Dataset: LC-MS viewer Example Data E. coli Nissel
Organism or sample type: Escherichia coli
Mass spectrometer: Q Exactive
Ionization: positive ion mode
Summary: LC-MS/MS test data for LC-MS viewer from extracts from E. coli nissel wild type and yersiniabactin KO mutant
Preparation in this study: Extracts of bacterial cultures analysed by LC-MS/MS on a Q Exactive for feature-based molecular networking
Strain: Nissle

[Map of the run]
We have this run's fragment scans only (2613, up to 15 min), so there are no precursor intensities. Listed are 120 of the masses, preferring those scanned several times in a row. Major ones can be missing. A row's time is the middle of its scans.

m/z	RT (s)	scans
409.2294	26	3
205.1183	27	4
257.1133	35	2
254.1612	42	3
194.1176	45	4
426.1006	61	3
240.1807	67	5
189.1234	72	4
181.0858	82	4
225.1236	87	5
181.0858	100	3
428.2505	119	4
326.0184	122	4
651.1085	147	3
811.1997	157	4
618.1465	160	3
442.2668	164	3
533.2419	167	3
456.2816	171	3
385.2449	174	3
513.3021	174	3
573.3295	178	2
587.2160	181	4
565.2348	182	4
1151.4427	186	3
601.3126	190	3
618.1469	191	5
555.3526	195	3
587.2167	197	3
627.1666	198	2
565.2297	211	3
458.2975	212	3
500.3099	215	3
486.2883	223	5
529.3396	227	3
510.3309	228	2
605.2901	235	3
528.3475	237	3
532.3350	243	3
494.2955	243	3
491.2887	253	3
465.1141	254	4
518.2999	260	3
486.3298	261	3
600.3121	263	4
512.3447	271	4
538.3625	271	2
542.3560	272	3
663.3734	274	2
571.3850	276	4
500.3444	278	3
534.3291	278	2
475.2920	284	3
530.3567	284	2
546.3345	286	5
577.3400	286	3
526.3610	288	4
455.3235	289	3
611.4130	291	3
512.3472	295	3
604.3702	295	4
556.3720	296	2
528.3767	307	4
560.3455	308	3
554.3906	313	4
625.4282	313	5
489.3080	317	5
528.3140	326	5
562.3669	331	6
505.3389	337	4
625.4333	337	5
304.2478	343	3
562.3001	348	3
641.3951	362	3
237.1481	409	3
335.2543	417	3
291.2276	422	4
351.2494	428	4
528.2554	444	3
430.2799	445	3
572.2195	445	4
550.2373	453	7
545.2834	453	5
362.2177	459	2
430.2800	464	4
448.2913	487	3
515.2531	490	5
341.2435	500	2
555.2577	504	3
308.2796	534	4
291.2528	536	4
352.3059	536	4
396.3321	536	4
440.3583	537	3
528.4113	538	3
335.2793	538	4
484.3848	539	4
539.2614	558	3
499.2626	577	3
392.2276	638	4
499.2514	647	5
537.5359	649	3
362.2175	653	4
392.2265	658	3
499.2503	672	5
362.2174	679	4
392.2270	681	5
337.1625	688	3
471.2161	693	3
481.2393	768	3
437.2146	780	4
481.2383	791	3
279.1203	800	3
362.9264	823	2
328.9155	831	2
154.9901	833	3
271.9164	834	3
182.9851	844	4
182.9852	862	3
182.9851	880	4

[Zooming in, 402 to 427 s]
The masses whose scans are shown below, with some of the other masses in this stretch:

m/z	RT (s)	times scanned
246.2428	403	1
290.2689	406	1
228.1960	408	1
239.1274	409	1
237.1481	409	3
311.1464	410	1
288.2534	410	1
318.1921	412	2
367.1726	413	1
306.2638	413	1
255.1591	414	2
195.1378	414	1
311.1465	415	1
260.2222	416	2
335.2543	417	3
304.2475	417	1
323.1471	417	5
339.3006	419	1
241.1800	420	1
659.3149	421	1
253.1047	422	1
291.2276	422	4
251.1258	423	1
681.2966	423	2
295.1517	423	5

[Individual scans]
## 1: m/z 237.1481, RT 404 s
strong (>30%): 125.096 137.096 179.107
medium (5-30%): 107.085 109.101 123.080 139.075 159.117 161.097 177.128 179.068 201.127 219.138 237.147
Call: Ion C14H21O3+, likely [M+H]+ of C14H20O3; structure open.
Structure candidates for C14H20O3 [M+H]+, most likely first:
CC(=O)C=C(C)C12OOC(C=C1C)CC2(C)C 0.34
CC(=O)C=C(C)C12OC1(C)C1OC1CC2(C)C 0.06
CC(=O)CCCC(C)=CC1CC(C)=CC(=O)O1 0.04
something else 0.56
Peak assignments:
m/z 107.085 C8H11+
m/z 109.101 C8H13+
m/z 123.080 C8H11O+
m/z 125.096 C8H13O+
m/z 137.096 C9H13O+
m/z 139.075 C8H11O2+
m/z 159.117 C12H15+
m/z 161.097 C11H13O+
m/z 177.128 C12H17O+
m/z 179.107 C11H15O2+
m/z 201.127 C14H17O+
m/z 219.138 C14H19O2+
m/z 237.147 C14H21O3+ precursor

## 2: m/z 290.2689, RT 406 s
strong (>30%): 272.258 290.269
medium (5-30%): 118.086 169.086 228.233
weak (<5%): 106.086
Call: Ion C16H36NO3+, likely [M+H]+ of C16H35NO3; structure open.
Peak assignments:
m/z 106.086 C4H12NO2+
m/z 118.086 C5H12NO2+
m/z 228.233 C14H30NO+
m/z 272.258 C16H34NO2+
m/z 290.269 C16H36NO3+ precursor

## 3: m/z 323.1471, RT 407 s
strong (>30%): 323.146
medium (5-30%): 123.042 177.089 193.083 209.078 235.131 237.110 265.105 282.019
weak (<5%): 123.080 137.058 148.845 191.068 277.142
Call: Ion C15H24NaO6+, likely [M+Na]+ of C15H24O6; structure open.
Peak assignments:
m/z 123.042 C5H8NaO2+
m/z 123.080 C8H11O+
m/z 137.058 C6H10NaO2+
m/z 177.089 C9H14NaO2+
m/z 191.068 C9H12NaO3+
m/z 193.083 C9H14NaO3+
m/z 209.078 C9H14NaO4+
m/z 235.131 C12H20NaO3+
m/z 237.110 C11H18NaO4+
m/z 265.105 C12H18NaO5+
m/z 323.146 C15H24NaO6+ precursor

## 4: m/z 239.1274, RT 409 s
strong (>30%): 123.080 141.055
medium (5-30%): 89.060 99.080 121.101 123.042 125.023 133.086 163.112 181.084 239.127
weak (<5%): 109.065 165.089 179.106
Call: Ion C13H19O4+, likely [M+H]+ of C13H18O4; structure open.
Peak assignments:
m/z 89.060 C4H9O2+
m/z 99.080 C6H11O+
m/z 109.065 C7H9O+
m/z 121.101 C9H13+
m/z 123.080 C8H11O+
m/z 125.023 C6H5O3+
m/z 133.086 C6H13O3+
m/z 141.055 C7H9O3+
m/z 163.112 C11H15O+
m/z 179.106 C11H15O2+
m/z 239.127 C13H19O4+ precursor

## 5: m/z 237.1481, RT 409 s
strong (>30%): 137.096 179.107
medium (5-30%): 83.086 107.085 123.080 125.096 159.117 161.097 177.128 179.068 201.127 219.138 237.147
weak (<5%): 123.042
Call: Ion C14H21O3+, likely [M+H]+ of C14H20O3; structure open.
Structure candidates for C14H20O3 [M+H]+, most likely first:
CC(=O)C=C(C)C12OOC(C=C1C)CC2(C)C 0.34
CC(=O)C=C(C)C12OC1(C)C1OC1CC2(C)C 0.06
CC(=O)CCCC(C)=CC1CC(C)=CC(=O)O1 0.04
something else 0.56
Peak assignments:
m/z 83.086 C6H11+
m/z 107.085 C8H11+
m/z 123.080 C8H11O+
m/z 125.096 C8H13O+
m/z 137.096 C9H13O+
m/z 159.117 C12H15+
m/z 161.097 C11H13O+
m/z 177.128 C12H17O+
m/z 179.107 C11H15O2+
m/z 201.127 C14H17O+
m/z 219.138 C14H19O2+
m/z 237.147 C14H21O3+ precursor

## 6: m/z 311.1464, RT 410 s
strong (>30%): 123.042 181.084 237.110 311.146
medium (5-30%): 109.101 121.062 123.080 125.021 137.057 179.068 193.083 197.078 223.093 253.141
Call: Ion C14H24NaO6+, likely [M+Na]+ of C14H24O6; structure open.
Peak assignments:
m/z 109.101 C8H13+
m/z 121.062 C6H10NaO+
m/z 123.042 C5H8NaO2+
m/z 123.080 C8H11O+
m/z 125.021 C4H6NaO3+
m/z 137.057 C6H10NaO2+
m/z 179.068 C8H12NaO3+
m/z 181.084 C8H14NaO3+
m/z 193.083 C9H14NaO3+
m/z 197.078 C8H14NaO4+
m/z 223.093 C10H16NaO4+
m/z 237.110 C11H18NaO4+
m/z 253.141 C12H22NaO4+
m/z 311.146 C14H24NaO6+ precursor

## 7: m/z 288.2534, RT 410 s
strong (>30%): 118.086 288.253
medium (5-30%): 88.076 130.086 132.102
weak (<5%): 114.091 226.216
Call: The ion is C16H34NO3+.
Peak assignments:
m/z 88.076 C4H10NO+
m/z 118.086 C5H12NO2+
m/z 130.086 C6H12NO2+
m/z 132.102 C6H14NO2+
m/z 226.216 C14H28NO+
m/z 288.253 C16H34NO3+ precursor

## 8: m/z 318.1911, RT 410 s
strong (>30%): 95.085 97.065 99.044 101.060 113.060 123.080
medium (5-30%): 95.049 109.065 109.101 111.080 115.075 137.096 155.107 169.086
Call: Ion C15H28NO6+, likely [M+NH4]+ of C15H24O6; structure open.
Peak assignments:
m/z 95.049 C6H7O+
m/z 95.085 C7H11+
m/z 97.065 C6H9O+
m/z 99.044 C5H7O2+
m/z 101.060 C5H9O2+
m/z 109.065 C7H9O+
m/z 109.101 C8H13+
m/z 111.080 C7H11O+
m/z 113.060 C6H9O2+
m/z 115.075 C6H11O2+
m/z 123.080 C8H11O+
m/z 137.096 C9H13O+
m/z 155.107 C9H15O2+
m/z 169.086 C9H13O3+

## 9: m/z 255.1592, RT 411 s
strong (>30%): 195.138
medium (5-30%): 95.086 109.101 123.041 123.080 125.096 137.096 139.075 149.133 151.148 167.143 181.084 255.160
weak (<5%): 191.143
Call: The ion is C14H23O4+.
Peak assignments:
m/z 95.086 C7H11+
m/z 109.101 C8H13+
m/z 123.080 C8H11O+
m/z 125.096 C8H13O+
m/z 137.096 C9H13O+
m/z 139.075 C8H11O2+
m/z 149.133 C11H17+
m/z 151.148 C11H19+
m/z 167.143 C11H19O+
m/z 191.143 C13H19O+
m/z 195.138 C12H19O2+
m/z 255.160 C14H23O4+ precursor

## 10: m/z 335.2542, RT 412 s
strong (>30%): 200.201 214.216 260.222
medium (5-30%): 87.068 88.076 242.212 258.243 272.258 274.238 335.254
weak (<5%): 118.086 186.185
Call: Candidate ion formulas, none certain: C16H35N2O5+ 0.46. Neutral losses: C2H5NO2 to 260.222. Small ions: 88.076 C4H10NO+.

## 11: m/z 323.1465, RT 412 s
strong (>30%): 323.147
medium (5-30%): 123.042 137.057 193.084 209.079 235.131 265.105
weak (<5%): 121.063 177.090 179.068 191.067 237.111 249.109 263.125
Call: Ion C15H24NaO6+, likely [M+Na]+ of C15H24O6; structure open.
Peak assignments:
m/z 121.063 C6H10NaO+
m/z 123.042 C5H8NaO2+
m/z 137.057 C6H10NaO2+
m/z 177.090 C9H14NaO2+
m/z 179.068 C8H12NaO3+
m/z 191.067 C9H12NaO3+
m/z 193.084 C9H14NaO3+
m/z 209.079 C9H14NaO4+
m/z 235.131 C12H20NaO3+
m/z 237.111 C13H17O4+
m/z 263.125 C13H20NaO4+
m/z 265.105 C12H18NaO5+
m/z 323.147 C15H24NaO6+ precursor

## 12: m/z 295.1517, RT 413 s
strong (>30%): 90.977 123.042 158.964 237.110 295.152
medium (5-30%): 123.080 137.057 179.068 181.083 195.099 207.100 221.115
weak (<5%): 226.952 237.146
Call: Ion formula probably C14H24NaO5+.
Peak assignments:
m/z 123.042 C5H8NaO2+
m/z 123.080 C8H11O+
m/z 137.057 C6H10NaO2+
m/z 179.068 C8H12NaO3+
m/z 181.083 C8H14NaO3+
m/z 195.099 C9H16NaO3+
m/z 207.100 C10H16NaO3+
m/z 221.115 C11H18NaO3+
m/z 237.110 C11H18NaO4+
m/z 237.146 C12H22NaO3+
m/z 295.152 C14H24NaO5+ precursor

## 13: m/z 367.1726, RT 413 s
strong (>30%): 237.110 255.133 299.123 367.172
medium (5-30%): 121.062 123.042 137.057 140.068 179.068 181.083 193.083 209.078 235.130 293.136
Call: Ion formula probably C17H28NaO7+. The call may need more than this one scan.

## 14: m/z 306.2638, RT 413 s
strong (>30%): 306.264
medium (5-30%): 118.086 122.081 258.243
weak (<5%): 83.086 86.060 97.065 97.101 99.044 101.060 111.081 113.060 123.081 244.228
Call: The ion is C16H36NO4+.
Peak assignments:
m/z 86.060 C4H8NO+
m/z 97.065 C6H9O+
m/z 97.101 C7H13+
m/z 99.044 C5H7O2+
m/z 101.060 C5H9O2+
m/z 113.060 C6H9O2+
m/z 118.086 C5H12NO2+
m/z 122.081 C4H12NO3+
m/z 244.228 C14H30NO2+
m/z 258.243 C15H32NO2+
m/z 306.264 C16H36NO4+ precursor

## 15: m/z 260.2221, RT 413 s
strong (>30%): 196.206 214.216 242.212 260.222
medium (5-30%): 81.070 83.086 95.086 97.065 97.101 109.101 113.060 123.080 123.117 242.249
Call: The ion is C14H30NO3+. Likely class: Carboxylic acids and derivatives.
Peak assignments:
m/z 81.070 C6H9+
m/z 83.086 C6H11+
m/z 95.086 C7H11+
m/z 97.065 C6H9O+
m/z 97.101 C7H13+
m/z 109.101 C8H13+
m/z 113.060 C6H9O2+
m/z 123.080 C8H11O+
m/z 123.117 C9H15+
m/z 196.206 C13H26N+
m/z 214.216 C13H28NO+
m/z 242.212 C14H28NO2+
m/z 260.222 C14H30NO3+ precursor

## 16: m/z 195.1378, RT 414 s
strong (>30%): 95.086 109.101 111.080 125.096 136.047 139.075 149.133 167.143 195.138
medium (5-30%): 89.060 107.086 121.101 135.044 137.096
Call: The ion is C12H19O2+.
Peak assignments:
m/z 95.086 C7H11+
m/z 107.086 C8H11+
m/z 109.101 C8H13+
m/z 111.080 C7H11O+
m/z 121.101 C9H13+
m/z 125.096 C8H13O+
m/z 137.096 C9H13O+
m/z 139.075 C8H11O2+
m/z 149.133 C11H17+
m/z 167.143 C11H19O+
m/z 195.138 C12H19O2+ precursor

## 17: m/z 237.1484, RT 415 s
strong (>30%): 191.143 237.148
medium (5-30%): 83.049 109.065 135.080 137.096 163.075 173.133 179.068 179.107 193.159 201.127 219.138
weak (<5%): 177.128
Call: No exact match. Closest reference: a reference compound, CC(C(=O)O)=C1CCC2(C)CCC(O)C(C)C2C1=O ([M+H]+ 267.1591), shifted by -30.0106 (-CH2O). Ion C14H21O3+, neutral C14H20O3. The scaffold is a hypothesis.
Peak assignments:
m/z 83.049 C5H7O+
m/z 109.065 C7H9O+
m/z 137.096 C9H13O+
m/z 173.133 C13H17+
m/z 177.128 C12H17O+
m/z 191.143 C13H19O+
m/z 193.159 C13H21O+
m/z 201.127 C14H17O+
m/z 219.138 C14H19O2+
m/z 237.148 C14H21O3+ precursor

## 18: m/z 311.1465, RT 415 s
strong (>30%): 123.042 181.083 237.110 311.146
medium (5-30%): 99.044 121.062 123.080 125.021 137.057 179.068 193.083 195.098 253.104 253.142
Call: Ion C14H24NaO6+, likely [M+Na]+ of C14H24O6; structure open.
Peak assignments:
m/z 99.044 C5H7O2+
m/z 121.062 C6H10NaO+
m/z 123.042 C5H8NaO2+
m/z 123.080 C8H11O+
m/z 125.021 C4H6NaO3+
m/z 137.057 C6H10NaO2+
m/z 179.068 C8H12NaO3+
m/z 181.083 C8H14NaO3+
m/z 193.083 C9H14NaO3+
m/z 195.098 C9H16NaO3+
m/z 237.110 C11H18NaO4+
m/z 253.104 C11H18NaO5+
m/z 253.142 C12H22NaO4+
m/z 311.146 C14H24NaO6+ precursor

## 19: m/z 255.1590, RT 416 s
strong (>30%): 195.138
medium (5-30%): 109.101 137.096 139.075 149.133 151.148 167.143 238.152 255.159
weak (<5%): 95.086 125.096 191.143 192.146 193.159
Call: The ion is C14H23O4+.
Peak assignments:
m/z 95.086 C7H11+
m/z 109.101 C8H13+
m/z 137.096 C9H13O+
m/z 139.075 C8H11O2+
m/z 149.133 C11H17+
m/z 151.148 C11H19+
m/z 167.143 C11H19O+
m/z 191.143 C13H19O+
m/z 195.138 C12H19O2+
m/z 255.159 C14H23O4+ precursor

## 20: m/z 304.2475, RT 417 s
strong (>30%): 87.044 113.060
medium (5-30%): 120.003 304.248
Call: Candidate ion formulas, none certain: C16H34NO4+ 0.30. Small ions: 87.044 C4H7O2+.

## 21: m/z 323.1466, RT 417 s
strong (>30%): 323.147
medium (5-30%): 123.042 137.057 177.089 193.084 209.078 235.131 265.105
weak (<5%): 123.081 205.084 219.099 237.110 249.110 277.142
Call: Ion C15H24NaO6+, likely [M+Na]+ of C15H24O6; structure open.
Peak assignments:
m/z 123.042 C5H8NaO2+
m/z 123.081 C8H11O+
m/z 137.057 C6H10NaO2+
m/z 177.089 C9H14NaO2+
m/z 193.084 C9H14NaO3+
m/z 205.084 C10H14NaO3+
m/z 209.078 C9H14NaO4+
m/z 219.099 C11H16NaO3+
m/z 235.131 C12H20NaO3+
m/z 237.110 C11H18NaO4+
m/z 249.110 C12H18NaO4+
m/z 265.105 C12H18NaO5+
m/z 277.142 C14H22NaO4+
m/z 323.147 C15H24NaO6+ precursor

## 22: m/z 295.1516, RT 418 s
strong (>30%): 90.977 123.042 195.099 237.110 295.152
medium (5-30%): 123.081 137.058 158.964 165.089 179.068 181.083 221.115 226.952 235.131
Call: Ion formula probably C14H24NaO5+.
Peak assignments:
m/z 123.042 C5H8NaO2+
m/z 123.081 C8H11O+
m/z 137.058 C6H10NaO2+
m/z 165.089 C8H14NaO2+
m/z 179.068 C8H12NaO3+
m/z 181.083 C8H14NaO3+
m/z 195.099 C9H16NaO3+
m/z 221.115 C11H18NaO3+
m/z 235.131 C12H20NaO3+
m/z 237.110 C11H18NaO4+
m/z 295.152 C14H24NaO5+ precursor

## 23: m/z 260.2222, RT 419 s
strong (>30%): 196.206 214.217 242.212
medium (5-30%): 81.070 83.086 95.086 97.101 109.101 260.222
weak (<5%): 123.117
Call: Ion C14H30NO3+, likely [M+H]+ of C14H29NO3; structure open. Likely class: Carboxylic acids and derivatives.
Structure candidates for C14H29NO3 [M+H]+, most likely first:
NC(CCCCCCCCCCCCO)C(=O)O (in silico) 0.09
CCCCCCCCCCCC(O)C(N)C(=O)O (in silico) 0.08
something else 0.83
Peak assignments:
m/z 81.070 C6H9+
m/z 83.086 C6H11+
m/z 95.086 C7H11+
m/z 97.101 C7H13+
m/z 109.101 C8H13+
m/z 123.117 C9H15+
m/z 196.206 C13H26N+
m/z 214.217 C13H28NO+
m/z 242.212 C14H28NO2+
m/z 260.222 C14H30NO3+ precursor

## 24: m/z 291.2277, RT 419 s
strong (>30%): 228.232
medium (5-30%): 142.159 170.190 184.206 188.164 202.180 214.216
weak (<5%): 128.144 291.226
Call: The ion is C14H31N2O4+. A better scan would help confirm this.

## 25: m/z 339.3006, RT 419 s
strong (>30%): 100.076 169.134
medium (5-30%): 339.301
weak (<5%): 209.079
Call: The ion is C20H39N2O2+.
Peak assignments:
m/z 100.076 C5H10NO+
m/z 169.134 C9H17N2O+
m/z 339.301 C20H39N2O2+ precursor

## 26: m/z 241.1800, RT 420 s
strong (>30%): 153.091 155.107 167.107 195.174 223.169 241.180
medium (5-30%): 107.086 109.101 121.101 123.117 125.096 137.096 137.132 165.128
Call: Ion C14H25O3+, likely [M+H]+ of C14H24O3; structure open.
Peak assignments:
m/z 107.086 C8H11+
m/z 109.101 C8H13+
m/z 121.101 C9H13+
m/z 123.117 C9H15+
m/z 125.096 C8H13O+
m/z 137.096 C9H13O+
m/z 137.132 C10H17+
m/z 153.091 C9H13O2+
m/z 155.107 C9H15O2+
m/z 165.128 C11H17O+
m/z 167.107 C10H15O2+
m/z 195.174 C13H23O+
m/z 223.169 C14H23O2+
m/z 241.180 C14H25O3+ precursor

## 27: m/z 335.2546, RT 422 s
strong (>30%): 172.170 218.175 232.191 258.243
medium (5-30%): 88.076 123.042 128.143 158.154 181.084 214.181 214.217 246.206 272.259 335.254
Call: Candidate ion formulas, none certain: C16H35N2O5+ 0.08. Small ions: 172.170 C10H22NO+, 158.154 C9H20NO+, 128.143 C8H18N+, 88.076 C4H10NO+.

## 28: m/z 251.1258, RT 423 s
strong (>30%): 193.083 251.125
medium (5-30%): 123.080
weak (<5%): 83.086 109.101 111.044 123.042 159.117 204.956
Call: Ion C12H20NaO4+, likely [M+Na]+ of C12H20O4; structure open.
Peak assignments:
m/z 123.042 C5H8NaO2+
m/z 123.080 C8H11O+
m/z 193.083 C9H14NaO3+
m/z 251.125 C12H20NaO4+ precursor

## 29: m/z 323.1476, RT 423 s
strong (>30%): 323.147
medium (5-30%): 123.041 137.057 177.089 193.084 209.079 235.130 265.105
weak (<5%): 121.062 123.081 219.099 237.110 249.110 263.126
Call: Ion C15H24NaO6+, likely [M+Na]+ of C15H24O6; structure open.
Peak assignments:
m/z 121.062 C6H10NaO+
m/z 123.041 C5H8NaO2+
m/z 123.081 C8H11O+
m/z 137.057 C6H10NaO2+
m/z 177.089 C9H14NaO2+
m/z 193.084 C9H14NaO3+
m/z 209.079 C9H14NaO4+
m/z 219.099 C11H16NaO3+
m/z 235.130 C12H20NaO3+
m/z 237.110 C11H18NaO4+
m/z 249.110 C12H18NaO4+
m/z 263.126 C13H20NaO4+
m/z 265.105 C12H18NaO5+
m/z 323.147 C15H24NaO6+ precursor

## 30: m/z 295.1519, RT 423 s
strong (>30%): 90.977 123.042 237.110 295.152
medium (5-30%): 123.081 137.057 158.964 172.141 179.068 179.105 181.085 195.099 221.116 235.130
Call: Ion formula probably C14H24NaO5+.
Peak assignments:
m/z 123.042 C5H8NaO2+
m/z 123.081 C8H11O+
m/z 137.057 C6H10NaO2+
m/z 179.068 C8H12NaO3+
m/z 179.105 C9H16NaO2+
m/z 181.085 C8H14NaO3+
m/z 195.099 C9H16NaO3+
m/z 221.116 C11H18NaO3+
m/z 235.130 C12H20NaO3+
m/z 237.110 C11H18NaO4+
m/z 295.152 C14H24NaO5+ precursor

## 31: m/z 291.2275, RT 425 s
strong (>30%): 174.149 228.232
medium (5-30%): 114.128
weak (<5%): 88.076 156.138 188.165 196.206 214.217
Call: Ion formula probably C14H31N2O4+.

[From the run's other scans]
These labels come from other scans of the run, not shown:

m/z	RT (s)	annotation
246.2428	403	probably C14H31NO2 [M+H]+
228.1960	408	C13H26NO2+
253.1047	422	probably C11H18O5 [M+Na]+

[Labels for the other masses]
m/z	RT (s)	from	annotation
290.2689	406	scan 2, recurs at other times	probably C16H35NO3 [M+H]+ (perhaps background, or a peak's tail)
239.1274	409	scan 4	probably C13H18O4 [M+H]+
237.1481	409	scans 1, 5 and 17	probably C14H20O3 [M+H]+
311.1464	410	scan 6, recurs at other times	probably C14H24O6 [M+Na]+ (perhaps background, or a peak's tail)
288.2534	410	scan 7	C16H34NO3+
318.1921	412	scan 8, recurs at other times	probably C15H24O6 [M+NH4]+ (perhaps background, or a peak's tail)
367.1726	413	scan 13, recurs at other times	tentatively C17H28NaO7+ (perhaps background, or a peak's tail)
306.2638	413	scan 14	C16H36NO4+
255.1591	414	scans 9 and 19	C14H23O4+
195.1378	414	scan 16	C12H19O2+
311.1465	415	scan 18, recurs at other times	probably C14H24O6 [M+Na]+ (perhaps background, or a peak's tail)
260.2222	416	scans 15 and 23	probably C14H29NO3 [M+H]+
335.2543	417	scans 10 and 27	no label
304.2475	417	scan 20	no label
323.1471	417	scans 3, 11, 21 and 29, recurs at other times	probably C15H24O6 [M+Na]+ (perhaps background, or a peak's tail)
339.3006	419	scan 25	C20H39N2O2+
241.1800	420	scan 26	probably C14H24O3 [M+H]+
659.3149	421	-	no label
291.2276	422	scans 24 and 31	probably C14H31N2O4+
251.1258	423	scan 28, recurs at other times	probably C12H20O4 [M+Na]+ (perhaps background, or a peak's tail)
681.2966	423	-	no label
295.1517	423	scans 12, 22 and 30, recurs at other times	tentatively C14H24NaO5+ (perhaps background, or a peak's tail)